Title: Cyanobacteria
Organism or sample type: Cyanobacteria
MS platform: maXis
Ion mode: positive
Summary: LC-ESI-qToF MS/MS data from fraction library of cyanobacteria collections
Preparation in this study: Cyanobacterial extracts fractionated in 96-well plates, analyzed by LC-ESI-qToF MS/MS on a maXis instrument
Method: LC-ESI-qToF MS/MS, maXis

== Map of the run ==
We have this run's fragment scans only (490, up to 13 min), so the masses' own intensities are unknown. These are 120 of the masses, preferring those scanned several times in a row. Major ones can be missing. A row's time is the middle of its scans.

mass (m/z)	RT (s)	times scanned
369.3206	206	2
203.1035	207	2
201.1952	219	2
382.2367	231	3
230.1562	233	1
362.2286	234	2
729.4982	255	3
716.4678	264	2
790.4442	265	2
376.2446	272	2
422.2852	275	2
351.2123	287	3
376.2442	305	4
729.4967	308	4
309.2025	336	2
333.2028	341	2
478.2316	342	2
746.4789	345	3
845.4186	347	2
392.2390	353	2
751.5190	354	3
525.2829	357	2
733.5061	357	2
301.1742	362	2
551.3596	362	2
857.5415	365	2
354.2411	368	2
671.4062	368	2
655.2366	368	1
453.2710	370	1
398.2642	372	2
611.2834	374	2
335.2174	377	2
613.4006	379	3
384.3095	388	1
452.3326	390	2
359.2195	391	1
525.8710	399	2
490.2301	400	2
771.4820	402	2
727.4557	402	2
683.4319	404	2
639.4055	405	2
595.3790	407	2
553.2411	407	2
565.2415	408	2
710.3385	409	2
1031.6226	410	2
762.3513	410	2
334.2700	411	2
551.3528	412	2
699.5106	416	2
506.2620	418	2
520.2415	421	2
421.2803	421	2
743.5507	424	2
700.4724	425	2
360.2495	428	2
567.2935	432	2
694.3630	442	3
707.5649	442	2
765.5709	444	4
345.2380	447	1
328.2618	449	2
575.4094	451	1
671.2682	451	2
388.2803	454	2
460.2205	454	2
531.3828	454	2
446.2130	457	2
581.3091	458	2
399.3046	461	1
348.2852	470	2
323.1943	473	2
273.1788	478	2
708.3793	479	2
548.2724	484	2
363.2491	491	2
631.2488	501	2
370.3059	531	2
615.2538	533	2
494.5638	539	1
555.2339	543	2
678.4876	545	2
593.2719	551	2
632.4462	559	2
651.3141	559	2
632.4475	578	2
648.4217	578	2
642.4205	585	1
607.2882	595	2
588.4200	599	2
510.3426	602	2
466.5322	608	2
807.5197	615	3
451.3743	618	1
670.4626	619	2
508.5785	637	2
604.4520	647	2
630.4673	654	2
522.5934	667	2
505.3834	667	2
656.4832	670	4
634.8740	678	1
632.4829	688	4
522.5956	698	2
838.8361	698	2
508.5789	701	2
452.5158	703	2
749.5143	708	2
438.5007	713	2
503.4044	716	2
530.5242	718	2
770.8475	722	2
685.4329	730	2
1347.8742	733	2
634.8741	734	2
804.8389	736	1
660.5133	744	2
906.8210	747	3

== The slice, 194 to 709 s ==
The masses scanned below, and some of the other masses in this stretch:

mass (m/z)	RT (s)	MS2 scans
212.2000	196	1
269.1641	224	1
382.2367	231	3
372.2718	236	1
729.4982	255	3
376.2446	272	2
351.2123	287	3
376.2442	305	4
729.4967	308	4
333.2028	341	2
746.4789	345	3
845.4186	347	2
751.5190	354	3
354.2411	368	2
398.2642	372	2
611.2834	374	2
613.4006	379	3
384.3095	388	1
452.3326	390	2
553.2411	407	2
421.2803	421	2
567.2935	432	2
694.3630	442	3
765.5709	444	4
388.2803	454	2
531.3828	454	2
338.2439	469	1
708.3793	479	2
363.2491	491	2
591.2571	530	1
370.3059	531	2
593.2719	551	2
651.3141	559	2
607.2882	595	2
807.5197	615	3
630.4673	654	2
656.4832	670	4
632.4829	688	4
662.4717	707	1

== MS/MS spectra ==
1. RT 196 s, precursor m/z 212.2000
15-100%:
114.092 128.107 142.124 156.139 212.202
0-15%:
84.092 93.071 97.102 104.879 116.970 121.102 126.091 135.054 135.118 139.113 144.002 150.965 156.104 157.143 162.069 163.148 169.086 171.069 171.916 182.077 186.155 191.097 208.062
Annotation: Best ion formula, uncertain: C13H26NO+. (p = 0.59).
Peaks:
- 212.202 C13H26NO+ (precursor)
- 163.148 C12H19+
- 156.139 C9H18NO+ (loss of C4H8)
- 142.124 C8H16NO+ (loss of C5H10)
- 139.113 C9H15O+ (loss of C4H11N)
- 135.118 C10H15+
- 128.107 C7H14NO+ (loss of C6H12)
- 126.091 C7H12NO+ (loss of C6H14)
- 114.092 C6H12NO+ (loss of C7H14)
- 97.102 C7H13+
- 93.071 C7H9+

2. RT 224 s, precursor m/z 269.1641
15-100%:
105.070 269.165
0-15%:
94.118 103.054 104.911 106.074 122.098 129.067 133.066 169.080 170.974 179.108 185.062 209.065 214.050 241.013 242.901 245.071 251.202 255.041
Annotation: C17H21N2O+; most likely C17H20N2O as [M+H]+. No structure assigned. (p = 0.92).
Peaks:
- 269.165 C17H21N2O+ (precursor)
- 133.066 C9H9O+
- 122.098 C8H12N+
- 105.070 C8H9+
- 103.054 C8H7+
Candidates for C17H20N2O [M+H]+, with the chance of each:
- 1,3-Diphenethylurea, O=C(NCCc1ccccc1)NCCc1ccccc1, p=0.36
- something else, p=0.64

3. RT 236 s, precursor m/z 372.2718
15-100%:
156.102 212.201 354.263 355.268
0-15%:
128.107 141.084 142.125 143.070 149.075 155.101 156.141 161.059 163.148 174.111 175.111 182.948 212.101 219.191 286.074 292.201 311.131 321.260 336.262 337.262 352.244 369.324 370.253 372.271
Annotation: Best ion formula, uncertain: C20H38NO5+. This ion alone may not settle the call. (p = 0.58).
Peaks:
- 372.271 C20H38NO5+ (precursor)
- 354.263 C20H36NO4+ (loss of H2O)
- 212.201 C13H26NO+
- 175.111 C12H15O+
- 174.111 C8H16NO3+
- 163.148 C12H19+
- 161.059 C10H9O2+
- 156.102 C8H14NO2+
- 143.070 C7H11O3+
- 128.107 C7H14NO+

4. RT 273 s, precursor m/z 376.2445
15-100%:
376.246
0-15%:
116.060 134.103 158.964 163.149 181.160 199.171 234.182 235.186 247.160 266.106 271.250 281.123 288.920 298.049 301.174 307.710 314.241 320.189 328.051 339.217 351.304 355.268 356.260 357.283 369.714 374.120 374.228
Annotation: Best ion formula, uncertain: C20H35NNaO4+. This ion alone may not settle the call.

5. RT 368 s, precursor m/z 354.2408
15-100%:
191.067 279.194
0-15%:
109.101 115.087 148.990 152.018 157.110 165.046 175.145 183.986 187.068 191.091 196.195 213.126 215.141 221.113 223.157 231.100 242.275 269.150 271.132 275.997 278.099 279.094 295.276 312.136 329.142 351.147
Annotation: Best ion formula, uncertain: C21H33NNaO2+. This ion alone may not settle the call. (p = 0.80).
Peaks:
- 269.150 C16H22NaO2+ (loss of C5H11N)
- 109.101 C8H13+

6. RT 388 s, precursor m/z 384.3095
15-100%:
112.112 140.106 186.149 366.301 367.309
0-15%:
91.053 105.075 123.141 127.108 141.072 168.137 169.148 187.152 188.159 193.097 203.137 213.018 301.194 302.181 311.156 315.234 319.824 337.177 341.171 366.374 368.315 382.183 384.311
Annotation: Best ion formula, uncertain: C22H42NO4+. (p = 0.56).
Peaks:
- 384.311 C22H42NO4+ (precursor)
- 366.301 C22H40NO3+ (loss of H2O)
- 186.149 C10H20NO2+
- 168.137 C10H18NO+
- 140.106 C8H14NO+
- 112.112 C7H14N+
- 91.053 C7H7+

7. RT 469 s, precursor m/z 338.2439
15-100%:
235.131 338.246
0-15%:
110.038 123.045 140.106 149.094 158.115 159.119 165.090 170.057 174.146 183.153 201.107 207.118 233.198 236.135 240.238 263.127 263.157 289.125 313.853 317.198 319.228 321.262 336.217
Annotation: Best ion formula, uncertain: C21H33NNaO+. This ion alone may not settle the call. (p = 0.68).
Peaks:
- 338.246 C21H33NNaO+ (precursor)
- 170.057 C9H9NNaO+

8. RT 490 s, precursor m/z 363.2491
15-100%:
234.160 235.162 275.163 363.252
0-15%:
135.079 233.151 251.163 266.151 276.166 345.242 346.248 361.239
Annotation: C20H36NaO4+; most likely C20H36O4 as [M+Na]+. No structure assigned. (p = 0.96).
Peaks:
- 363.252 C20H36NaO4+ (precursor)
- 345.242 C20H34NaO3+ (loss of H2O)
- 275.163 C15H24NaO3+ (loss of C5H12O)
- 233.151 C13H22NaO2+

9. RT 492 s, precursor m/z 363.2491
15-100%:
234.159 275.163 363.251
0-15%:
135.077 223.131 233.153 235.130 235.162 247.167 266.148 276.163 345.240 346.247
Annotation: C20H36NaO4+; most likely C20H36O4 as [M+Na]+. No structure assigned. (p = 0.96).
Peaks:
- 363.251 C20H36NaO4+ (precursor)
- 345.240 C20H34NaO3+ (loss of H2O)
- 275.163 C15H24NaO3+ (loss of C5H12O)
- 247.167 C14H24NaO2+
- 235.130 C12H20NaO3+
- 233.153 C13H22NaO2+
- 135.077 C7H12NaO+

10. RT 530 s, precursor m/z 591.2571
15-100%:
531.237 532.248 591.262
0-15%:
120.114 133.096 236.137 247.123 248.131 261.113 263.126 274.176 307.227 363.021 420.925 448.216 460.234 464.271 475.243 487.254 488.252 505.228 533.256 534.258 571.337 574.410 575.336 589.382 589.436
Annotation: Best ion formula, uncertain: C32H40NaO9+. (p = 0.53).
Peaks:
- 591.262 C32H40NaO9+ (precursor)
- 261.113 C15H17O4+

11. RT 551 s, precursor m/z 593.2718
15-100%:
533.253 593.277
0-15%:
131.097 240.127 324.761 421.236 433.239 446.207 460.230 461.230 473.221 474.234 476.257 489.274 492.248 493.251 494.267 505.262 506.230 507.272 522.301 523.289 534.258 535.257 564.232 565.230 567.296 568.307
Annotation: Best ion formula, uncertain: C32H42NaO9+. (p = 0.59).
Peaks:
- 593.277 C32H42NaO9+ (precursor)
- 507.272 C29H40NaO6+ (loss of C3H2O3)
- 493.251 C28H38NaO6+
- 473.221 C26H33O8+
- 461.230 C27H34NaO5+

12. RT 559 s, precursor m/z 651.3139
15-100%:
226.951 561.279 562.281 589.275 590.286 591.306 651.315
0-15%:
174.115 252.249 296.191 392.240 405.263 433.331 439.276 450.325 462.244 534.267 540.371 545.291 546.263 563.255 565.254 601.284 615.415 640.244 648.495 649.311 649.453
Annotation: C38H43N4O6+; most likely C38H42N4O6 as [M+H]+. No structure assigned. A better scan would help confirm this. (p = 0.77).
Peaks:
- 651.315 C38H43N4O6+ (precursor)
- 601.284 C37H37N4O4+
- 563.255 C35H35N2O5+ (loss of C3H8N2O)
- 534.267 C35H36NO4+

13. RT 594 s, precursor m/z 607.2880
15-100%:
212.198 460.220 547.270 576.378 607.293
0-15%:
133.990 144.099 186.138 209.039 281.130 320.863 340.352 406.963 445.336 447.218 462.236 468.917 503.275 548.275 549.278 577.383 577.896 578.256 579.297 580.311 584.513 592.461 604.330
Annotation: Best ion formula, uncertain: C33H44NaO9+.

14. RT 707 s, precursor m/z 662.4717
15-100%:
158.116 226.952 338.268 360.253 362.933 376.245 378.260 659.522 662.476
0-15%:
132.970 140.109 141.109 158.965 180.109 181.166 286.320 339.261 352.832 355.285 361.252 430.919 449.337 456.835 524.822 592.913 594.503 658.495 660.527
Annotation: Best ion formula, uncertain: C42H65NO3P+. This ion alone may not settle the call.

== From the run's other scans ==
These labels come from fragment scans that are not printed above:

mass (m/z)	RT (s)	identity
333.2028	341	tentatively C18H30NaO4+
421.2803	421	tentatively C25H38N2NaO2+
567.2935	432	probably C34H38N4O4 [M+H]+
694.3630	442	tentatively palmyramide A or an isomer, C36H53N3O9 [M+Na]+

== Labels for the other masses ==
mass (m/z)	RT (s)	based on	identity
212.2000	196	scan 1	tentatively C13H26NO+
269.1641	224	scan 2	probably C17H20N2O [M+H]+
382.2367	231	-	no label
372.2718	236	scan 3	tentatively C20H38NO5+
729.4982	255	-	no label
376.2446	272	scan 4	tentatively C20H35NNaO4+
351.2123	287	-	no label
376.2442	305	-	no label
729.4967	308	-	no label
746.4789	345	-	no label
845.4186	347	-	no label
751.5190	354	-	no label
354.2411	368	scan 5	tentatively C21H33NNaO2+
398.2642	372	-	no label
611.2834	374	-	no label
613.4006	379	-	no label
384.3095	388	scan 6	tentatively C22H42NO4+
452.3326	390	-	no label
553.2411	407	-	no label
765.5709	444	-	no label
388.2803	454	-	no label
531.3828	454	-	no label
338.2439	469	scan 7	tentatively C21H33NNaO+
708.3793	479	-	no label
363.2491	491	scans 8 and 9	probably C20H36O4 [M+Na]+
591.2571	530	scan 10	tentatively C32H40NaO9+
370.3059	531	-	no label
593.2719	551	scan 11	tentatively C32H42NaO9+
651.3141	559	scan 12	probably C38H42N4O6 [M+H]+
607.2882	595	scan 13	tentatively C33H44NaO9+
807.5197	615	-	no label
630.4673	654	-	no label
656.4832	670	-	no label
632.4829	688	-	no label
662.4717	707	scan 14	tentatively C42H65NO3P+